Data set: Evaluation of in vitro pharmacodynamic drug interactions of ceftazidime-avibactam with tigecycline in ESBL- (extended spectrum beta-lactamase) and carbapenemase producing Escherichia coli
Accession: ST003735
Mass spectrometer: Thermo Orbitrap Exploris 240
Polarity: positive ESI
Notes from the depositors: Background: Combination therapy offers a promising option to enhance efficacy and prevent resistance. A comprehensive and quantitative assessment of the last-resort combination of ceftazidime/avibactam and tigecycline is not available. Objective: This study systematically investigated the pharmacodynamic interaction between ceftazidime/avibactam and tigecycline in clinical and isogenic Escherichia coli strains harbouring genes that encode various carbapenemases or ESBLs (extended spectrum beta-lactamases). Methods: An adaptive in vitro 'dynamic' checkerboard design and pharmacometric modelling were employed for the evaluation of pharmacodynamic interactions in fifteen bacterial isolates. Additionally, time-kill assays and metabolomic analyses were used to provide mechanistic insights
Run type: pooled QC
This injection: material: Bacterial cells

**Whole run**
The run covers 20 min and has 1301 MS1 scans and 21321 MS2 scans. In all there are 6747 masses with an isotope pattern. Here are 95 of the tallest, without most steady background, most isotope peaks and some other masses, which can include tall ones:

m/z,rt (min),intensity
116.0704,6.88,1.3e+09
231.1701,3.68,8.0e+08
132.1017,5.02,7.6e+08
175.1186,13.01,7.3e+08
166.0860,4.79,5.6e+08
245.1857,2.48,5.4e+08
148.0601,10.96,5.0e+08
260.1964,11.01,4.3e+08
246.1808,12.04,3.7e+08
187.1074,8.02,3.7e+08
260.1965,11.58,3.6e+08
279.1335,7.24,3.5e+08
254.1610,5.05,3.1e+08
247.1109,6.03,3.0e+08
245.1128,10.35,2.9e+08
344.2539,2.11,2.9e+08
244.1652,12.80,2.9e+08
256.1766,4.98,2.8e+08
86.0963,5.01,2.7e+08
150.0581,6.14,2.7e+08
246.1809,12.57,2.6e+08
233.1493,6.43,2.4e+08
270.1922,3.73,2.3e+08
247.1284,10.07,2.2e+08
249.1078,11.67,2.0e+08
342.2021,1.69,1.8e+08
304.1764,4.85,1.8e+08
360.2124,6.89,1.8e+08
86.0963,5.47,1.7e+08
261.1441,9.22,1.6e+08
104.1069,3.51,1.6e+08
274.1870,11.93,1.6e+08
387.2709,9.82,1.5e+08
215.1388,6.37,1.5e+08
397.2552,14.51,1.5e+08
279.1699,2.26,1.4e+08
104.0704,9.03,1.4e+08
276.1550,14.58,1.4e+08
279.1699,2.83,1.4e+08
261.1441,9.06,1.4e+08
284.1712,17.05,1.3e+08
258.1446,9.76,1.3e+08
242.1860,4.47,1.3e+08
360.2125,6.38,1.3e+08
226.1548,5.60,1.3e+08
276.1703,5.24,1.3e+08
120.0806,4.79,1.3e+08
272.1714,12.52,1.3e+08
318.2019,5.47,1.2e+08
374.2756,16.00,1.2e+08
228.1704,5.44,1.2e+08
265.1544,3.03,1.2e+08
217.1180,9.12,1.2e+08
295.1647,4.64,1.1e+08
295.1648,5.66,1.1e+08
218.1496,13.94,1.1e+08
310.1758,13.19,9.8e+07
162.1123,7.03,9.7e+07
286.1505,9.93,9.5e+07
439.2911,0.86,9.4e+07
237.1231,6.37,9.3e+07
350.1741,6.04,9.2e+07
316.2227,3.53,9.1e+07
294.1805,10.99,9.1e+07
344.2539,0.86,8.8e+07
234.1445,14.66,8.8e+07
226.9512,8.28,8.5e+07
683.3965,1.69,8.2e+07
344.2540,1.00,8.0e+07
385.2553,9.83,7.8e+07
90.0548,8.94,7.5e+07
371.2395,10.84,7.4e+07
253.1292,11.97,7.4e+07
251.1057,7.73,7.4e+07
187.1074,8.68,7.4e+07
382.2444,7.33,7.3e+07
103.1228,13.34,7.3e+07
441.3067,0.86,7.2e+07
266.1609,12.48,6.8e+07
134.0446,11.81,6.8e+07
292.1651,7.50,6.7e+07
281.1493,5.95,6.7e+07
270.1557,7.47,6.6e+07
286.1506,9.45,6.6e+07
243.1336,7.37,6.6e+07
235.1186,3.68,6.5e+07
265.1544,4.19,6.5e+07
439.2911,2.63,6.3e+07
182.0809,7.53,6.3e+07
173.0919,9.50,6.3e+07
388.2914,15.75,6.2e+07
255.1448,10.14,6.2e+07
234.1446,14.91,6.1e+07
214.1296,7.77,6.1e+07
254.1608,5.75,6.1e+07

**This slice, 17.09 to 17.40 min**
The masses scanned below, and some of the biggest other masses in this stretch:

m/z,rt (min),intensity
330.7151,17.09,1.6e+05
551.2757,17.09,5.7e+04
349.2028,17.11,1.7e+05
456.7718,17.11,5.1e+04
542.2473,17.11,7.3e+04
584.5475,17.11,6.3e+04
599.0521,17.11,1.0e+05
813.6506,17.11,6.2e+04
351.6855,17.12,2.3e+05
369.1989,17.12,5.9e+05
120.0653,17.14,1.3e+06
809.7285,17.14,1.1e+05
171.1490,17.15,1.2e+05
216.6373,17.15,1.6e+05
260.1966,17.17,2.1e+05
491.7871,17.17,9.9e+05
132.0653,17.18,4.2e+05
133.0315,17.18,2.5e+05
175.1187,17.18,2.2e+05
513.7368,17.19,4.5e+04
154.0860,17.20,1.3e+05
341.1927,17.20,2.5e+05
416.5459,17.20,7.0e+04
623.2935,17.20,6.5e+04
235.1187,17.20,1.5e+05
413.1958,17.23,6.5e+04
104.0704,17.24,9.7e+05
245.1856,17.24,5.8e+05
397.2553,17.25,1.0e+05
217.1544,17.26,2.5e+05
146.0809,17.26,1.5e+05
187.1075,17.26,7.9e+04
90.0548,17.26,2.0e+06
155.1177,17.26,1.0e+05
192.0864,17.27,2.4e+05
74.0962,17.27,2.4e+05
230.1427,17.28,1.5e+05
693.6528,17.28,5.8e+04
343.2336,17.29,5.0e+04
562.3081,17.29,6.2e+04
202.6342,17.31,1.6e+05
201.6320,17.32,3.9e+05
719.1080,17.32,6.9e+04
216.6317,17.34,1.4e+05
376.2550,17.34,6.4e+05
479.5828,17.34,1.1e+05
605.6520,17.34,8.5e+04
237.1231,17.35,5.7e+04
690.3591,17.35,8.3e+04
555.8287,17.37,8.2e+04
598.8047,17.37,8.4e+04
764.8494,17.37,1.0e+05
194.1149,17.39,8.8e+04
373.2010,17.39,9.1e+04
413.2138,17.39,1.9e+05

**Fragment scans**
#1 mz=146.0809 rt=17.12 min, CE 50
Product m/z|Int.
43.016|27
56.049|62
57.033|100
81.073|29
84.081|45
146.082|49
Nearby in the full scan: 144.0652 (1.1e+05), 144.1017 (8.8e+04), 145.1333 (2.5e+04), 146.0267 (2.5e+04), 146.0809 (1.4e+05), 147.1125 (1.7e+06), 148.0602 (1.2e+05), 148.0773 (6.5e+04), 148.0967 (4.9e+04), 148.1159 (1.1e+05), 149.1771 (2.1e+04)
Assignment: Likely formula C6H11NO3 ([M+H]+, ion C6H12NO3+). (p = 0.89).
Peak formulas, by exact mass:
56.049: C3H6N+ loss of C3H6O3
57.033: C3H5O+ loss of C3H7NO2
84.081: C5H10N+ loss of CH2O3
146.082: C6H12NO3+ (precursor)

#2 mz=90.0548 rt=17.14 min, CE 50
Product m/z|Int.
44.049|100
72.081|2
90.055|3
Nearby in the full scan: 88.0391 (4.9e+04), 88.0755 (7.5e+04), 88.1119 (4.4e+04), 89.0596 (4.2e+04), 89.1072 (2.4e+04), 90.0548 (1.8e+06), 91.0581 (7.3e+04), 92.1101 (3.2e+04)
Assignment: Tentatively Alanine, CC(N)C(=O)O (C3H7NO2, [M+H]+). (p = 0.51). Class: Carboxylic acids and derivatives.
Peak formulas, by exact mass:
44.049: C2H6N+ loss of CH2O2
90.055: C3H8NO2+ (precursor)
Structure candidates for C3H7NO2 [M+H]+, most likely first:
0.51 Alanine, CC(N)C(=O)O
0.13 Sarcosine, CNCC(=O)O
0.36 other

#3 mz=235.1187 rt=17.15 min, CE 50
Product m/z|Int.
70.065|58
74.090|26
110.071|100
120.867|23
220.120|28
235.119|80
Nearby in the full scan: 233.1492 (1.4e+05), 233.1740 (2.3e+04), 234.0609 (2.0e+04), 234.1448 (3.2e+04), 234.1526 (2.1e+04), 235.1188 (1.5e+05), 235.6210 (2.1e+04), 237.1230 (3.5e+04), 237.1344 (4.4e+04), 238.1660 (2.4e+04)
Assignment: Tentatively Cyclo(his-pro), O=C1C(Cc2cnc[nH]2)N=C(O)C2CCCN12 (C11H14N4O2, [M+H]+). (p = 0.60). Class: Carboxylic acids and derivatives.
Peak formulas, by exact mass:
70.065: C4H8N+
110.071: C5H8N3+
235.119: C11H15N4O2+ (precursor)
Structure candidates for C11H14N4O2 [M+H]+, most likely first:
0.60 Cyclo(his-pro), O=C1C(Cc2cnc[nH]2)N=C(O)C2CCCN12
0.40 other

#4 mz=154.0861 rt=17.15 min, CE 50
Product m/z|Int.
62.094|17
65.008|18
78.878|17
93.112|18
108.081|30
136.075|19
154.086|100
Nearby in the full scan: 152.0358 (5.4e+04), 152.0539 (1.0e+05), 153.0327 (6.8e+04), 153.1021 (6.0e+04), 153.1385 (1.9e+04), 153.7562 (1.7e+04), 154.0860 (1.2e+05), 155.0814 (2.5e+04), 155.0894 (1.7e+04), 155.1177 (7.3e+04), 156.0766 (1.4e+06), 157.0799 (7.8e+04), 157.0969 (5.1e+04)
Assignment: Likely formula C8H11NO2 ([M+H]+, ion C8H12NO2+).

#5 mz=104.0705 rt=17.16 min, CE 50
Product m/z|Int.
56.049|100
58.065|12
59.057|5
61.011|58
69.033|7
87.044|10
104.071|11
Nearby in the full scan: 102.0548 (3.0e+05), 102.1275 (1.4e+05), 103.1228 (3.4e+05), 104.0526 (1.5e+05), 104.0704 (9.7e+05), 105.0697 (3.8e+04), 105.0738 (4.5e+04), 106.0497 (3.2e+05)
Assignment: Likely formula C4H9NO2 ([M+H]+, ion C4H10NO2+). (p = 0.86).
Peak formulas, by exact mass:
56.049: C3H6N+ loss of CH4O2
58.065: C3H8N+ loss of CH2O2
69.033: C4H5O+ loss of H2O + NH3
87.044: C4H7O2+ loss of NH3
104.071: C4H10NO2+ (precursor)
Structure candidates for C4H9NO2 [M+H]+, most likely first:
0.11 (3-aminooxetan-3-yl)methanol, NC1(CO)COC1
0.89 other

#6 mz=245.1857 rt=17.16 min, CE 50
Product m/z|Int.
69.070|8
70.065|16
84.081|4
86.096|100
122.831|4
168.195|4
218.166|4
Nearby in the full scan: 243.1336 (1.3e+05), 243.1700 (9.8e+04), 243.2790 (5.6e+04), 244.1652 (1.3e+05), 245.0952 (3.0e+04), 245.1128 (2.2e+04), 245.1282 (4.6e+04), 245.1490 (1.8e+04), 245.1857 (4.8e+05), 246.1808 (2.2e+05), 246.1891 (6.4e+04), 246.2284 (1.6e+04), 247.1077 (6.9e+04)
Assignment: [M+H]+ of C12H24N2O3; a weak lead is H-Leu-Ile-OH, CCC(C)C(NC(=O)C(N)CC(C)C)C(=O)O or something close to it. (p = 0.57). Class: Carboxylic acids and derivatives.
Peak formulas, by exact mass:
69.070: C5H9+
70.065: C4H8N+
84.081: C5H10N+
86.096: C5H12N+

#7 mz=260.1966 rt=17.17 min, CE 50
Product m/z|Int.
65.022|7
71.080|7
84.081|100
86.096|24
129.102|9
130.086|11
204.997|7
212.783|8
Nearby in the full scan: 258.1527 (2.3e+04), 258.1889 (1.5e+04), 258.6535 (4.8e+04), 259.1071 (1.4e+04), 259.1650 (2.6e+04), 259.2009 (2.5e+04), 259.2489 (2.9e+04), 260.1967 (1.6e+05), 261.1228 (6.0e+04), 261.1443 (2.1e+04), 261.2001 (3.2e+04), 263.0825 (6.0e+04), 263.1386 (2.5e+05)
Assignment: [M+H]+ of C12H25N3O3; a weak lead is H-Lys-Leu-OH, CC(C)CC(NC(=O)C(N)CCCCN)C(=O)O or something close to it. (p = 0.55). Class: Carboxylic acids and derivatives.
Peak formulas, by exact mass:
84.081: C5H10N+
86.096: C5H12N+
129.102: C6H13N2O+
130.086: C6H12NO2+

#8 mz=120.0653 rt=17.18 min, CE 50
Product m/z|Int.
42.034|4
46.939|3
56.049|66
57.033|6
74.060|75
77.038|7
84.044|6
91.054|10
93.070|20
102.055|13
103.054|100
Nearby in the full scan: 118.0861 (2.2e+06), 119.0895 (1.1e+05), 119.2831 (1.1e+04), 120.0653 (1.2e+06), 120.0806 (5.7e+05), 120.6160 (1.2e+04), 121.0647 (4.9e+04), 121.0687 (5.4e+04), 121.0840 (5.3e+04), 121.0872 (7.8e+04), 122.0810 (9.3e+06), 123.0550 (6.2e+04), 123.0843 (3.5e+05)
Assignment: Ion formula C4H10NO3+; adduct and structure open. (p = 1.00). Class: Carboxylic acids and derivatives.
Peak formulas, by exact mass:
42.034: C2H4N+ loss of C2H6O3
56.049: C3H6N+ loss of CH2O2 + H2O
57.033: C3H5O+ loss of CH5NO2
74.060: C3H8NO+ loss of CH2O2
84.044: C4H6NO+ loss of 2 H2O
102.055: C4H8NO2+ loss of H2O

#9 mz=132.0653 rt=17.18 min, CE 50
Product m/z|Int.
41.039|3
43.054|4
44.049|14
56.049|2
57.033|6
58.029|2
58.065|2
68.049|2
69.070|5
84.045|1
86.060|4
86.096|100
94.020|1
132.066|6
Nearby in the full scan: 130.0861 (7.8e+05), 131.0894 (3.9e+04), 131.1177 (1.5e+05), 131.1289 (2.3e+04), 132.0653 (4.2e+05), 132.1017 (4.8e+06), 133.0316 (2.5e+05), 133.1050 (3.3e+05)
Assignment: Ion formula C5H10NO3+; adduct and structure open. Some main peaks are unassigned, so the spectrum may be mixed. The spectrum may be mixed.

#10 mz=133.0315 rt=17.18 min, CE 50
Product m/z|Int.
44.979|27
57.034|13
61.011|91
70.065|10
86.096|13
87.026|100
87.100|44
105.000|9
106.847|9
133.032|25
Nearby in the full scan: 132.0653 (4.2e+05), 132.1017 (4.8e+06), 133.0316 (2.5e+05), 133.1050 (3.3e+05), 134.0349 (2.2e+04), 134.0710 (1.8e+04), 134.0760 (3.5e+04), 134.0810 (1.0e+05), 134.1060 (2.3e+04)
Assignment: Mass differences fit CH2O2 to 87.026. Fragments with one fitting formula: 57.034 C3H5O+. The spectrum may be mixed.

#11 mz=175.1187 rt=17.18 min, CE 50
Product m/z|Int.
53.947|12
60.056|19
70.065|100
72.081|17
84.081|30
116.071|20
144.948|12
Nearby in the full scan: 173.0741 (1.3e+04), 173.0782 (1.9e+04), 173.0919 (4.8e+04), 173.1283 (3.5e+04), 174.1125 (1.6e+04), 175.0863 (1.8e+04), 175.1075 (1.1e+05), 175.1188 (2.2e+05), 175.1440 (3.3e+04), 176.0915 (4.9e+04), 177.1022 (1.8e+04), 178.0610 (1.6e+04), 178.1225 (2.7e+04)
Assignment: [M+H]+ of C6H14N4O2, probably Arginine, NC(N)=NCCCC(N)C(=O)O. (p = 0.78). Class: Carboxylic acids and derivatives.
Peak formulas, by exact mass:
70.065: C4H8N+
72.081: C4H10N+
84.081: C5H10N+ loss of CH5N3O2
116.071: C5H10NO2+ (*CCCC(N)C(=O)O)
Structure candidates for C6H14N4O2 [M+H]+, most likely first:
0.78 Arginine, NC(N)=NCCCC(N)C(=O)O
0.22 other

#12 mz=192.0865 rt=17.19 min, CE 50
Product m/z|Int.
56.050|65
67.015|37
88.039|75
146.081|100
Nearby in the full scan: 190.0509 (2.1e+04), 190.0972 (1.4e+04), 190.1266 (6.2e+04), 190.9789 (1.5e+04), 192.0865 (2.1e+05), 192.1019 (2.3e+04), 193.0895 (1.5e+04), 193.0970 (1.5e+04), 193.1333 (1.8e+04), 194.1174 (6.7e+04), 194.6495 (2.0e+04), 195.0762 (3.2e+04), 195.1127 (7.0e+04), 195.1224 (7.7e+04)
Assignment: Likely formula C7H13NO5 ([M+H]+, ion C7H14NO5+). (p = 0.77). Class: Carboxylic acids and derivatives.
Peak formulas, by exact mass:
56.050: C3H6N+
88.039: C3H6NO2+
146.081: C6H12NO3+ loss of CH2O2
Structure candidates for C7H13NO5 [M+H]+, most likely first:
0.07 2-[carboxymethyl(2-hydroxypropyl)amino]acetic acid, CC(O)CN(CC(=O)O)CC(=O)O
0.03 NC(CC1OC1(CO)CO)C(=O)O (in silico)
0.90 other

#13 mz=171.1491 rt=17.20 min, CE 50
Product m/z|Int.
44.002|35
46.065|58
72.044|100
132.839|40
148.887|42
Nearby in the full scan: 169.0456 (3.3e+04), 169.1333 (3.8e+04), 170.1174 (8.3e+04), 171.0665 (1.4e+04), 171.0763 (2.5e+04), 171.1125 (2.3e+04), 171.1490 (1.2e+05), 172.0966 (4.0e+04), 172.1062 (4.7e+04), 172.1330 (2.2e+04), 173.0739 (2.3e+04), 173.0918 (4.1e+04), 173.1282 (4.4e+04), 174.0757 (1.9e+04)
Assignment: Likely formula C9H18N2O ([M+H]+, ion C9H19N2O+). (p = 0.81).
Peak formulas, by exact mass:
46.065: C2H8N+
72.044: C3H6NO+ loss of C6H13N

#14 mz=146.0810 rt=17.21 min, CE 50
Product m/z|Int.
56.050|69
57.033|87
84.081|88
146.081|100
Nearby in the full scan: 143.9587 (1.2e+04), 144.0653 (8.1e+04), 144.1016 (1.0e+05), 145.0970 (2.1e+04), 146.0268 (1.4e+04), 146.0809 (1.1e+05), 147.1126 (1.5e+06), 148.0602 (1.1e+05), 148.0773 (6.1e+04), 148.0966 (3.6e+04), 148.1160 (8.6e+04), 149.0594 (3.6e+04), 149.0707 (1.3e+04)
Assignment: Likely formula C6H11NO3 ([M+H]+, ion C6H12NO3+). (p = 0.90).
Peak formulas, by exact mass:
56.050: C3H6N+ loss of C3H6O3
57.033: C3H5O+ loss of C3H7NO2
84.081: C5H10N+ loss of CH2O3
146.081: C6H12NO3+ (precursor)

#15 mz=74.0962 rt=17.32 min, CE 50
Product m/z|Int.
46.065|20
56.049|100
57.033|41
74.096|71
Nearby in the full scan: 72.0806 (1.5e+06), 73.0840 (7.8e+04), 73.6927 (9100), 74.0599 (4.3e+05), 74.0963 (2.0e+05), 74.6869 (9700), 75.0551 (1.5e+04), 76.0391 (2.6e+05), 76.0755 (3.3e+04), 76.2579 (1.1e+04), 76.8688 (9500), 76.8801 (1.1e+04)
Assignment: Likely formula C4H11N ([M+H]+, ion C4H12N+). The spectrum may be mixed.

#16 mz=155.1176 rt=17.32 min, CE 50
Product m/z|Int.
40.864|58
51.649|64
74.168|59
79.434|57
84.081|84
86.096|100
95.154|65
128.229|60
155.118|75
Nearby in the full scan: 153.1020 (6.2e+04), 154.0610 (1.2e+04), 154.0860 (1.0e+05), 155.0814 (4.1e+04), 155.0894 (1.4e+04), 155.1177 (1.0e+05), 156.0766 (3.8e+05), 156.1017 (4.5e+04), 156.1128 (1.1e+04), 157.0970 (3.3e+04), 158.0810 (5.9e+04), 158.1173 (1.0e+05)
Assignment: Ion formula C8H15N2O+; adduct and structure open. Some main peaks are unassigned, so the spectrum may be mixed.

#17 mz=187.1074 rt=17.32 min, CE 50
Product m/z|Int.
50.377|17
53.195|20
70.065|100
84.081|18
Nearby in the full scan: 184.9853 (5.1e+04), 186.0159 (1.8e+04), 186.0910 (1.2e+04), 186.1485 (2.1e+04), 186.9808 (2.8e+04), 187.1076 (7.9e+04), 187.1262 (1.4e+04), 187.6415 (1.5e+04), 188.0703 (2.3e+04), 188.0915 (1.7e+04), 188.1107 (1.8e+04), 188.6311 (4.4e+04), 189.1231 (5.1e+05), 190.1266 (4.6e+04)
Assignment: Likely formula C8H14N2O3 ([M+H]+, ion C8H15N2O3+). (p = 0.85). Class: Carboxylic acids and derivatives.
Peak formulas, by exact mass:
70.065: C4H8N+
84.081: C5H10N+
Structure candidates for C8H14N2O3 [M+H]+, most likely first:
0.23 Alanyl-proline, CC(N)C(=O)N1CCCC1C(=O)O
0.03 H-pro-ala-oh, CC(NC(=O)C1CCCN1)C(=O)O
0.74 other

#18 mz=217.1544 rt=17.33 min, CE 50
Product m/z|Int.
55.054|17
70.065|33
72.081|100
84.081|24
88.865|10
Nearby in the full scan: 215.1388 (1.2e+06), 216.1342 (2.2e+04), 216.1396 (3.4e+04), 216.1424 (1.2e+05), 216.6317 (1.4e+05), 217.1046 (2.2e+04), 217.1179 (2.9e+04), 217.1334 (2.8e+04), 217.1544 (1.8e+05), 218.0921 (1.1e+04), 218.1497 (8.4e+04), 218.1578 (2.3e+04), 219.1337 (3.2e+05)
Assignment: Likely formula C10H20N2O3 ([M+H]+, ion C10H21N2O3+). (p = 0.87).
Peak formulas, by exact mass:
55.054: C4H7+
70.065: C4H8N+
72.081: C4H10N+
84.081: C5H10N+
Structure candidates for C10H20N2O3 [M+H]+, most likely first:
0.13 Valylvaline, CC(C)C(N)C(=O)NC(C(=O)O)C(C)C
0.87 other

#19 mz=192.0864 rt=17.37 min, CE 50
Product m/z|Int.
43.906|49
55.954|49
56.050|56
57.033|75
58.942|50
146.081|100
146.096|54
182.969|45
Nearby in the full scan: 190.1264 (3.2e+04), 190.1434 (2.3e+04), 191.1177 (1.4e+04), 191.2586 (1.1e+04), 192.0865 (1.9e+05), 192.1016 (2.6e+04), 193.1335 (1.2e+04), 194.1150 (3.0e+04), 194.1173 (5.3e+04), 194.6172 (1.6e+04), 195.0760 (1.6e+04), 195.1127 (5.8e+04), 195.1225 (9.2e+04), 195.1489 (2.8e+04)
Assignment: Ion formula C7H14NO5+; adduct and structure open. A better scan would help confirm this. Some main peaks are unassigned, so the spectrum may be mixed.

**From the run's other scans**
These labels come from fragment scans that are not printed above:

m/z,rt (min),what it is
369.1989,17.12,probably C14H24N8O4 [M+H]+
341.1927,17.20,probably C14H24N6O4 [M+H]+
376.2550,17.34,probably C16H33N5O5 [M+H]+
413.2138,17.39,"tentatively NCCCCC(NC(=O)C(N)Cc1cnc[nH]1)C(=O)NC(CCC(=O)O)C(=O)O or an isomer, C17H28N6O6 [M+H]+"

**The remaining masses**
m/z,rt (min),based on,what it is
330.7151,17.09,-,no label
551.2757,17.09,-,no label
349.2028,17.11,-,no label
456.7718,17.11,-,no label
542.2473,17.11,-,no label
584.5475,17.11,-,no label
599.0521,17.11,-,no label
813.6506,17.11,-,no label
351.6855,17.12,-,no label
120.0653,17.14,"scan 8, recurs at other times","C4H10NO3+ (perhaps background, or a peak's tail)"
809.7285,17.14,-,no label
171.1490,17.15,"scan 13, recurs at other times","probably C9H18N2O [M+H]+ (perhaps background, or a peak's tail)"
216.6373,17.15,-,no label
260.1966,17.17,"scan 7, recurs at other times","tentatively H-Lys-Leu-OH or an isomer, C12H25N3O3 [M+H]+ (perhaps background, or a peak's tail)"
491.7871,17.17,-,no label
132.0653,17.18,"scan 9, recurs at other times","probably C5H10NO3+ (the spectrum may be mixed) (perhaps background, or a peak's tail)"
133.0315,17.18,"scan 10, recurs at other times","no label (perhaps background, or a peak's tail)"
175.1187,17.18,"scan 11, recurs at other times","likely Arginine, C6H14N4O2 [M+H]+ (perhaps background, or a peak's tail)"
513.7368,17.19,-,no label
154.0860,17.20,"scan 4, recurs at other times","probably C8H11NO2 [M+H]+ (perhaps background, or a peak's tail)"
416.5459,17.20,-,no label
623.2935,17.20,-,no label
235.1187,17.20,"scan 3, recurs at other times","tentatively Cyclo(his-pro), C11H14N4O2 [M+H]+ (perhaps background, or a peak's tail)"
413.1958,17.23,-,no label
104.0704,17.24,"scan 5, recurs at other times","probably C4H9NO2 [M+H]+ (perhaps background, or a peak's tail)"
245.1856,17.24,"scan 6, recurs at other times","tentatively H-Leu-Ile-OH or an isomer, C12H24N2O3 [M+H]+ (perhaps background, or a peak's tail)"
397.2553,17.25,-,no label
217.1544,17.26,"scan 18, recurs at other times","probably C10H20N2O3 [M+H]+ (perhaps background, or a peak's tail)"
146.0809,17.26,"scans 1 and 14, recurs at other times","probably C6H11NO3 [M+H]+ (perhaps background, or a peak's tail)"
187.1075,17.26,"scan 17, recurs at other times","probably C8H14N2O3 [M+H]+ (perhaps background, or a peak's tail)"
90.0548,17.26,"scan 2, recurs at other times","tentatively Alanine, C3H7NO2 [M+H]+ (perhaps background, or a peak's tail)"
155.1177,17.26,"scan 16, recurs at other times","probably C8H15N2O+ (the spectrum may be mixed) (perhaps background, or a peak's tail)"
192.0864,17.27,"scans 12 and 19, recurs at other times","probably C7H13NO5 [M+H]+ (perhaps background, or a peak's tail)"
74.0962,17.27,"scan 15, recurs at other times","probably C4H11N [M+H]+ (the spectrum may be mixed) (perhaps background, or a peak's tail)"
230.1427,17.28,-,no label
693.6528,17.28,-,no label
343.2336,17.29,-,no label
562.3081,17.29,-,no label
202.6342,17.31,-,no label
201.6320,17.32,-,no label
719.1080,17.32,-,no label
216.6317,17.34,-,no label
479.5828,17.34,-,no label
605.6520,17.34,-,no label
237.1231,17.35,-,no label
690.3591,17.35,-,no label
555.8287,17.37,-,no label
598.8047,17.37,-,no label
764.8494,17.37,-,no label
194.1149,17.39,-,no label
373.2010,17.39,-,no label